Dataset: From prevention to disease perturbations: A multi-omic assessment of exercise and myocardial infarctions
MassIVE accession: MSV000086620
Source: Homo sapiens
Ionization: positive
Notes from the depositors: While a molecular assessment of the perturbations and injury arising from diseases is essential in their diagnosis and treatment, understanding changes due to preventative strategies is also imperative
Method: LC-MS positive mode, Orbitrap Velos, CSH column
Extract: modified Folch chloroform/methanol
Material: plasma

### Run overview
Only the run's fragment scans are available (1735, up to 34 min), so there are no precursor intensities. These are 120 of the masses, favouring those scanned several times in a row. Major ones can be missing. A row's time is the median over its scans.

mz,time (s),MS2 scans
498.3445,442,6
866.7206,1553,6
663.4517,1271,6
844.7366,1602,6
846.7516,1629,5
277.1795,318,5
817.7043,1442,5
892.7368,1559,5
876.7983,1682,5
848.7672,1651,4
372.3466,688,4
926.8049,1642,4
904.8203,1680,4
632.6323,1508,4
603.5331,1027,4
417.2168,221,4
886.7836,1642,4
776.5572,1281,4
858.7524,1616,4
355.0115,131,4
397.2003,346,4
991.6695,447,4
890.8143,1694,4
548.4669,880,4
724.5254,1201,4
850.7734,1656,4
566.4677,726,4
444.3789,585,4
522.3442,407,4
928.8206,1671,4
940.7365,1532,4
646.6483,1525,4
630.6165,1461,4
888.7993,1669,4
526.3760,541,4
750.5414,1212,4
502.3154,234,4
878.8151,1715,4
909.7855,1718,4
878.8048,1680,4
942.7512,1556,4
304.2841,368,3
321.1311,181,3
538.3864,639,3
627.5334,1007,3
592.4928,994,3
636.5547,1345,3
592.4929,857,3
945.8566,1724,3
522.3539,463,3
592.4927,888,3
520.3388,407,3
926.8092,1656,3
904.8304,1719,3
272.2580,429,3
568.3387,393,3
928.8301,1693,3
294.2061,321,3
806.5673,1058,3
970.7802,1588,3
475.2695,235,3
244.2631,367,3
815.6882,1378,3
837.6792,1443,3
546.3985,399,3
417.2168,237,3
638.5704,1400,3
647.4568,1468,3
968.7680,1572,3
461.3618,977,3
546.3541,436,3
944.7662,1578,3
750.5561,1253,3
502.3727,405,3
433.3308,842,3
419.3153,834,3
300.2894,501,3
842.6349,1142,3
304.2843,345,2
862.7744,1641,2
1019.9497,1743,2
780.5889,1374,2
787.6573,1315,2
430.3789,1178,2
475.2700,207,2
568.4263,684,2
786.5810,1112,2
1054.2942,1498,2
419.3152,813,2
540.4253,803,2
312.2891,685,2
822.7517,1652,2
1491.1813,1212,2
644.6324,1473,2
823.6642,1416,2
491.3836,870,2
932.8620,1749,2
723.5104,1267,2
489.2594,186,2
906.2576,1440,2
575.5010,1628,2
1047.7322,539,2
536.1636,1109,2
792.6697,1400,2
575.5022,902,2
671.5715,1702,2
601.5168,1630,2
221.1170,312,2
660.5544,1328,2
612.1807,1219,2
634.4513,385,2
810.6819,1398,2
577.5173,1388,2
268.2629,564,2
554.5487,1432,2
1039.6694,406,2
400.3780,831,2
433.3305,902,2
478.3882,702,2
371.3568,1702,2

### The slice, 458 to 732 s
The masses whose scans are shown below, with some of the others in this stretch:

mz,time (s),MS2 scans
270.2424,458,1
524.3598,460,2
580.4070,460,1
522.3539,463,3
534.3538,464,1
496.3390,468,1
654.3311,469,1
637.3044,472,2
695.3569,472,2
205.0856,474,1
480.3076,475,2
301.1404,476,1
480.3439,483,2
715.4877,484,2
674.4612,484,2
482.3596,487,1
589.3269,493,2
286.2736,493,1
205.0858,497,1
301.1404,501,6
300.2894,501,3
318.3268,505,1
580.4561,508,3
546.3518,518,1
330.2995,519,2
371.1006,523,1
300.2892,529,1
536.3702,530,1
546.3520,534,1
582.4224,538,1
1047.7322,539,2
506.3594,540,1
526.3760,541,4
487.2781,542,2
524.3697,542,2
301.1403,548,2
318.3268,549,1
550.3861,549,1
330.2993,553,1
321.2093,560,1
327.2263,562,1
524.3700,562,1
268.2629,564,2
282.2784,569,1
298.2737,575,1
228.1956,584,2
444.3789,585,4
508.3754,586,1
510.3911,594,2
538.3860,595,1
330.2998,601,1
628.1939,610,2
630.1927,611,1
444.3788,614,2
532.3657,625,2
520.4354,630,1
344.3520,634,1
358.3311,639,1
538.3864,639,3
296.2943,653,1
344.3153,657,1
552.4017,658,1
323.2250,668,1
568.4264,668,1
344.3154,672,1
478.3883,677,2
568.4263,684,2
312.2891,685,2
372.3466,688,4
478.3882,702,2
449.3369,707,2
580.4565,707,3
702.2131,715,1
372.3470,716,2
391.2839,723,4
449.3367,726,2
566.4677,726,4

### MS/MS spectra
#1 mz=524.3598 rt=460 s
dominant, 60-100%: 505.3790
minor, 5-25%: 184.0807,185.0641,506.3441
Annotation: Ion formula probably C26H53NO7P+. What was isolated is the M+2 isotope of that ion.

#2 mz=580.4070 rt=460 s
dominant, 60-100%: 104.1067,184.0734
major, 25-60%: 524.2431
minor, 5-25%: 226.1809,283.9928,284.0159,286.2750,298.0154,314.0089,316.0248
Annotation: Ion formula probably C28H59N3O7P+. This scan alone may not settle the call.
Assigned peaks: m/z 104.1067 C5H14NO+; m/z 184.0734 C5H15NO4P+; m/z 226.1809 C13H24NO2+; m/z 286.2750 C17H36NO2+

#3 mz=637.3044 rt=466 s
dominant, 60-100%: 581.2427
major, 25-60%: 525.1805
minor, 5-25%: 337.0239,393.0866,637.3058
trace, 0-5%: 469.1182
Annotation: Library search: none. Formula candidates: C29H49O15+, score 0.87. If right, neutral C29H48O15, [M+H]+. Under C29H49O15+: assigned ions: 581.2427 C25H41O15+, 525.1805 C21H33O15+, 469.1182 C17H25O15+, 393.0866 C11H21O15+. Neutral losses: C4H8 to 581.2427.

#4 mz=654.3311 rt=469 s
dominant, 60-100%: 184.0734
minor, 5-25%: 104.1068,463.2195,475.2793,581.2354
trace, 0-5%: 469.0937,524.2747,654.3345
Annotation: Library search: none. Formula: undetermined. Fragments with one fitting formula: 104.1068 C5H14NO+.

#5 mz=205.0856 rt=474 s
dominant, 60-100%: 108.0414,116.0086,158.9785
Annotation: Ion formula probably C12H13O3+. This scan alone may not settle the call.

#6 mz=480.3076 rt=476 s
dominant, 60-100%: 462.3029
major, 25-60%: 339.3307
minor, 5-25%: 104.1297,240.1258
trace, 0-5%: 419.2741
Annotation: Ion formula probably C23H47NO7P+. This scan alone may not settle the call.

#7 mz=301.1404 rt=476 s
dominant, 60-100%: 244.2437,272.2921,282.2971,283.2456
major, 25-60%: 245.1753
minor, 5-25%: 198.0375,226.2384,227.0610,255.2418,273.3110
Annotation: Ion formula probably C16H22NaO4+. Another ion of the same compound would help confirm this.

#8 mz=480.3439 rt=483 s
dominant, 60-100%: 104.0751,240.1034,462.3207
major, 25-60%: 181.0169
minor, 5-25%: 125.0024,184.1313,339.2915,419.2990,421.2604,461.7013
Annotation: Composition C24H51NO6P+; not identified further. This scan alone may not settle the call.

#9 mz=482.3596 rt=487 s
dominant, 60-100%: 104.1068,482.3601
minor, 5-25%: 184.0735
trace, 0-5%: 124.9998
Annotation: Likely the lipid LPC O-16:0 (C24H52NO6P, [M+H]+).
Assigned peaks: m/z 104.1068 C5H14NO+; m/z 124.9998 C2H6O4P+; m/z 184.0735 C5H15NO4P+; m/z 482.3601 precursor

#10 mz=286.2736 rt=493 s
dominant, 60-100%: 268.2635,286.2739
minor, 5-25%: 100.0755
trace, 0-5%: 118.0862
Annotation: Ion C17H36NO2+, likely [M+H]+ of C17H35NO2; structure open.
Assigned peaks: m/z 100.0755 C5H10NO+ (loss of C12H26O); m/z 118.0862 C5H12NO2+ (loss of C12H24); m/z 268.2635 C17H34NO+ (loss of H2O); m/z 286.2739 precursor

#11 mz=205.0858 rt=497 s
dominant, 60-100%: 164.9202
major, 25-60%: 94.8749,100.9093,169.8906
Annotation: Ion formula probably C12H13O3+. This scan alone may not settle the call.

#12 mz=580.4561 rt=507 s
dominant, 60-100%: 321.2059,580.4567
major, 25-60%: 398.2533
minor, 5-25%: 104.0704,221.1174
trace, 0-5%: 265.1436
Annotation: C34H62NO6+ fits the precursor's mass; [M+H]+ of C34H61NO6. Structure not assigned.
Assigned peaks: m/z 104.0704 C4H10NO2+; m/z 221.1174 C13H17O3+; m/z 265.1436 C15H21O4+; m/z 321.2059 C19H29O4+; m/z 398.2533 C21H36NO6+ (loss of C13H26); m/z 580.4567 precursor

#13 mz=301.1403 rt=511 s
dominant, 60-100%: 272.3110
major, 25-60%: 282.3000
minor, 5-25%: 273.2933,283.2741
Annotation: Ion formula probably C16H22NaO4+. Much of the strong signal is not assigned to this ion.

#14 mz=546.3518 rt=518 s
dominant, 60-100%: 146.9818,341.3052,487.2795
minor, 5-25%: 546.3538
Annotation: Likely the lipid LPC 18:0 (C26H54NO7P, [M+Na]+).
Assigned peaks: m/z 146.9818 C2H5NaO4P+; m/z 341.3052 C21H41O3+; m/z 487.2795 C23H45NaO7P+ (loss of C3H9N); m/z 546.3538 precursor

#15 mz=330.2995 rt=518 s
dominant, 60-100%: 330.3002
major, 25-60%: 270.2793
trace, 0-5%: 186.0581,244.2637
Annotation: Composition C19H40NO3+; not identified further.
Ranked candidates: 3-oxo-nonadecanoic acid, CCCCCCCCCCCCCCCCC(=O)CC(=O)O as [M+NH4]+ 0.11; 3-(3-dodecoxypropylamino)butanoic acid, CCCCCCCCCCCCOCCCNC(C)CC(=O)O as [M+H]+ 0.06; none of these 0.83
Assigned peaks: m/z 244.2637 C15H34NO+ (loss of C4H6O2); m/z 270.2793 C17H36NO+ (loss of C2H4O2); m/z 330.3002 precursor

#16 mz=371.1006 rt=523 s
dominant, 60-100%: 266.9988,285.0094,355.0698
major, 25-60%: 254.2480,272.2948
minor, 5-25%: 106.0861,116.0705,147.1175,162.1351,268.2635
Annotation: Likely siloxane background ion. This scan alone may not settle the call.

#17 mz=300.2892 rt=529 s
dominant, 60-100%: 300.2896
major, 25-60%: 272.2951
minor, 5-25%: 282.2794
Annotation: Ion C18H38NO2+, likely [M+H]+ of C18H37NO2; structure open.
Assigned peaks: m/z 272.2951 C17H38NO+ (loss of CO); m/z 282.2794 C18H36NO+ (loss of H2O); m/z 300.2896 precursor

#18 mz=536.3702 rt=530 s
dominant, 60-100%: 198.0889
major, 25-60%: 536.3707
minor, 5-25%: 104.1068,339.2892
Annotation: Likely the lipid LPC 19:1 or its isomer PC O-19:1 (C27H54NO7P, [M+H]+).
Assigned peaks: m/z 104.1068 C5H14NO+; m/z 198.0889 C6H17NO4P+; m/z 339.2892 C21H39O3+ (loss of C6H16NO4P); m/z 536.3707 precursor

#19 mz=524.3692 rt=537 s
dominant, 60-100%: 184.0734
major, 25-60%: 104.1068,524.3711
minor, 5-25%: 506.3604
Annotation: [M+H]+ of LPC 18:0, C26H54NO7P (rule-based lipid annotation).
Assigned peaks: m/z 104.1068 C5H14NO+; m/z 184.0734 C5H15NO4P+; m/z 506.3604 C26H53NO6P+ (loss of H2O); m/z 524.3711 precursor

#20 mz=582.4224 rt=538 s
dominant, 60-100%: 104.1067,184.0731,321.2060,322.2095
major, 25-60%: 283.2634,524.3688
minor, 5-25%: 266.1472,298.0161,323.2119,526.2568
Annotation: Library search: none. Formula: undetermined. Fragments with one fitting formula: 104.1067 C5H14NO+. Possible markers: 104.1067 (choline).

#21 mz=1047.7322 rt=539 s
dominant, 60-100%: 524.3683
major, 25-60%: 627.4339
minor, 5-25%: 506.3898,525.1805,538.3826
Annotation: Appears at about the same time as scan 19, and the two masses fit one molecule, C26H54NO7P, as [M+H]+ there and [2M+H]+ here. So this ion is probably C52H109N2O14P2+.

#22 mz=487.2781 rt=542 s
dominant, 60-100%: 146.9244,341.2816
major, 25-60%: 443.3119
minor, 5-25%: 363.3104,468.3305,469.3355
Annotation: Ion formula probably C23H45NaO7P+. This scan alone may not settle the call.

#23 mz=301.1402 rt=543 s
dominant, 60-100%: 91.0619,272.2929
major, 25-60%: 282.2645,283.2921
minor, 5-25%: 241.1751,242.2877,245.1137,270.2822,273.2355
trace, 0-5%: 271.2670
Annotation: Composition C16H22NaO4+; not identified further. Another ion of the same compound would help confirm this. Much of the strong signal is not assigned to this ion.

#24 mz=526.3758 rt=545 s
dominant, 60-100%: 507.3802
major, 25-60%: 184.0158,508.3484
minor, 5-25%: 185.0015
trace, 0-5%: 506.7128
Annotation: Composition C26H55NO7P+; not identified further. What was isolated is the M+2 isotope of that ion.

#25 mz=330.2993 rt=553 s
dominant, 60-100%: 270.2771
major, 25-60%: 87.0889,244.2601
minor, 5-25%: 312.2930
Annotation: Composition C19H40NO3+; not identified further.

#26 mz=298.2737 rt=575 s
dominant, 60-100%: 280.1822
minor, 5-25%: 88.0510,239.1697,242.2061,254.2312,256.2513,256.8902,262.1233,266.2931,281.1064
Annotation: Ion formula probably C18H36NO2+.

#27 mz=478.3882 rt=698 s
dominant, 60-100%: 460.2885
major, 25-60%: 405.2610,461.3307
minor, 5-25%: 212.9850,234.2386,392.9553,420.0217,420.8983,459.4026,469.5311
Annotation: Ion formula probably C29H52NO4+. Much of the strong signal is not assigned to this ion.

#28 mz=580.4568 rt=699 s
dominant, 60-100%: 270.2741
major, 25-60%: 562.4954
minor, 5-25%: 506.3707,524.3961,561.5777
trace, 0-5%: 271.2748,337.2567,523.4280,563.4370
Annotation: Ion formula probably C34H62NO6+. This scan alone may not settle the call. Much of the strong signal is not assigned to this ion.

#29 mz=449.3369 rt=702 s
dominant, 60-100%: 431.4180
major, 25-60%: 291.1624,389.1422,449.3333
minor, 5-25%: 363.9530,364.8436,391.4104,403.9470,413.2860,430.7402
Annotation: Ion formula probably C26H45N2O4+. This scan alone may not settle the call. Much of the strong signal is not assigned to this ion.

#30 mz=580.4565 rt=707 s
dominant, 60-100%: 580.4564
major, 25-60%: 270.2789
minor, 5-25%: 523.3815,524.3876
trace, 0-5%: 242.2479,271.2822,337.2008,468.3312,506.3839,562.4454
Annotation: Ion formula probably C34H62NO6+. This scan alone may not settle the call.
Assigned peaks: m/z 242.2479 C15H32NO+; m/z 270.2789 C17H36NO+; m/z 337.2008 C19H29O5+; m/z 468.3312 C26H46NO6+ (loss of C8H16); m/z 506.3839 C30H52NO5+ (loss of C4H10O); m/z 562.4454 C34H60NO5+ (loss of H2O); m/z 580.4564 precursor

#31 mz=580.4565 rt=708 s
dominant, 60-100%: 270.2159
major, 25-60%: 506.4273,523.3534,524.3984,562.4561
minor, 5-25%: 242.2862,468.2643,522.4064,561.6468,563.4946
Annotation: Ion formula probably C34H62NO6+. This scan alone may not settle the call. Much of the strong signal is not assigned to this ion.

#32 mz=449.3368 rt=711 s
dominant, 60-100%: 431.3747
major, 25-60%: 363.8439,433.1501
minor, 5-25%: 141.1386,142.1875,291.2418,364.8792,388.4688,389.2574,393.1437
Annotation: Ion formula probably C26H45N2O4+. This scan alone may not settle the call. Much of the strong signal is not assigned to this ion.

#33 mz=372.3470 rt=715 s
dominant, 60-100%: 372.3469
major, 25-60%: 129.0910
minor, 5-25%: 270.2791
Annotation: Ion formula probably C22H46NO3+. This scan alone may not settle the call.
Assigned peaks: m/z 129.0910 C7H13O2+; m/z 270.2791 C17H36NO+ (loss of C5H10O2); m/z 372.3469 precursor

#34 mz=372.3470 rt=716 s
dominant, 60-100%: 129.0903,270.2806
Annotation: Ion formula probably C22H46NO3+. This scan alone may not settle the call.

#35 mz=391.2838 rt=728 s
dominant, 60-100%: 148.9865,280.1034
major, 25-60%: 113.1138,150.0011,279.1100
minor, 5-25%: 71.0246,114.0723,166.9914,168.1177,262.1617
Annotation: Composition C24H39O4+; not identified further. This scan alone may not settle the call. Much of the strong signal is not assigned to this ion.

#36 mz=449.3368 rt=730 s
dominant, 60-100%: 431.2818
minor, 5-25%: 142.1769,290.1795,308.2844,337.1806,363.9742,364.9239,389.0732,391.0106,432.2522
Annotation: Ion formula probably C26H45N2O4+. This scan alone may not settle the call. Much of the strong signal is not assigned to this ion.

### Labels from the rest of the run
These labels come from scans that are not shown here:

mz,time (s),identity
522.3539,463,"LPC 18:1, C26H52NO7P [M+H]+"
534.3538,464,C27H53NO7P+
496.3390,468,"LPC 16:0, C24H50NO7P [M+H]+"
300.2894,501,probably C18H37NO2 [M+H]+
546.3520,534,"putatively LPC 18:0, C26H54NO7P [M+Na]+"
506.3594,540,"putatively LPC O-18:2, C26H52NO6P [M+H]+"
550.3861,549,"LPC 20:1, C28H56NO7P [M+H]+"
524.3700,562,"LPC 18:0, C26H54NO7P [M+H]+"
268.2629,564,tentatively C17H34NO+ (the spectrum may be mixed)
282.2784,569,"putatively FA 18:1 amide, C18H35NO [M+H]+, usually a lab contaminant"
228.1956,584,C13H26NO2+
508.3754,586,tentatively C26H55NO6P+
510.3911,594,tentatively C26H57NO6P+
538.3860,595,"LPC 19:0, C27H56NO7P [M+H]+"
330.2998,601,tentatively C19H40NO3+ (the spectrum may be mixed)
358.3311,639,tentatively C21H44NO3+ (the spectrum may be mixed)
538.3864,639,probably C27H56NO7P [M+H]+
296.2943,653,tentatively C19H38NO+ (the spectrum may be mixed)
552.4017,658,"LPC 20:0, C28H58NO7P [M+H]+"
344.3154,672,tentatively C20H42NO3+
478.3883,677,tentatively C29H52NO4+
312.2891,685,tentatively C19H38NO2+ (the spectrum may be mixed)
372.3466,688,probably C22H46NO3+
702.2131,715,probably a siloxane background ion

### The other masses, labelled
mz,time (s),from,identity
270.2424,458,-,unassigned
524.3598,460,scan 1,perhaps an isotope peak of C26H53NO7P+
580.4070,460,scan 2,tentatively C28H59N3O7P+
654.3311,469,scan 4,unassigned
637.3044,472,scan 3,unassigned
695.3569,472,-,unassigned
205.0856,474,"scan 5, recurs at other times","tentatively C12H13O3+ (perhaps background, or a peak's tail)"
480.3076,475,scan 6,tentatively C23H47NO7P+
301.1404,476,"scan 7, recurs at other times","tentatively C16H22NaO4+ (perhaps background, or a peak's tail)"
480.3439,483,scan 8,probably C24H51NO6P+
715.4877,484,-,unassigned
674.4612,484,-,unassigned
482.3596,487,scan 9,"likely LPC O-16:0, C24H52NO6P [M+H]+"
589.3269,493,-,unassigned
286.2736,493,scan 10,probably C17H35NO2 [M+H]+
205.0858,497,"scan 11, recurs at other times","tentatively C12H13O3+ (perhaps background, or a peak's tail)"
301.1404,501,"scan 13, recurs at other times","tentatively C16H22NaO4+ (the spectrum may be mixed) (perhaps background, or a peak's tail)"
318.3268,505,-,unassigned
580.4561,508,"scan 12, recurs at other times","probably C34H61NO6 [M+H]+ (perhaps background, or a peak's tail)"
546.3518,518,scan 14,"likely LPC 18:0, C26H54NO7P [M+Na]+"
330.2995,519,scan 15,C19H40NO3+
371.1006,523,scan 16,probably a siloxane background ion
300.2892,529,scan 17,probably C18H37NO2 [M+H]+
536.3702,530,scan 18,"likely LPC 19:1 or its isomer PC O-19:1, C27H54NO7P [M+H]+"
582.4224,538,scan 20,unassigned
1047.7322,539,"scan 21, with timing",probably [2M+H]+ of the molecule that gives 524.3697 (LPC 18:0)
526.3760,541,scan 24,perhaps an isotope peak of C26H55NO7P+
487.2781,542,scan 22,tentatively C23H45NaO7P+
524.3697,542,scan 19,"LPC 18:0, C26H54NO7P [M+H]+"
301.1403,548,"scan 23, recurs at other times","probably C16H22NaO4+ (the spectrum may be mixed) (perhaps background, or a peak's tail)"
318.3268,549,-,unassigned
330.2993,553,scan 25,probably C19H40NO3+
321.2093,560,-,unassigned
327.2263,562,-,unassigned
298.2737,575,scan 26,tentatively C18H36NO2+
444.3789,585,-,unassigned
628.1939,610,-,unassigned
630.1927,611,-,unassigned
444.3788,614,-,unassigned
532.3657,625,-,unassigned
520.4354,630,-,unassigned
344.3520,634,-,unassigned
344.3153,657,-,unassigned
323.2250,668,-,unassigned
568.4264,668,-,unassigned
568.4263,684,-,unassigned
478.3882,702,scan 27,tentatively C29H52NO4+ (the spectrum may be mixed)
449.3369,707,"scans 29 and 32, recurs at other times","tentatively C26H45N2O4+ (the spectrum may be mixed) (perhaps background, or a peak's tail)"
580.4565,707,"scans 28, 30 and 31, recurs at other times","tentatively C34H62NO6+ (the spectrum may be mixed) (perhaps background, or a peak's tail)"
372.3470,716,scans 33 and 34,tentatively C22H46NO3+
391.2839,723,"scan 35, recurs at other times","probably C24H39O4+ (the spectrum may be mixed) (perhaps background, or a peak's tail)"
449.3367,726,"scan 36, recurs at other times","tentatively C26H45N2O4+ (the spectrum may be mixed) (perhaps background, or a peak's tail)"
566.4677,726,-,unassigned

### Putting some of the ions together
- At 542 s, 2 masses probably come from one molecule, LPC 18:0 (C26H54NO7P): 524.3697 [M+H]+ and 1047.7322 [2M+H]+.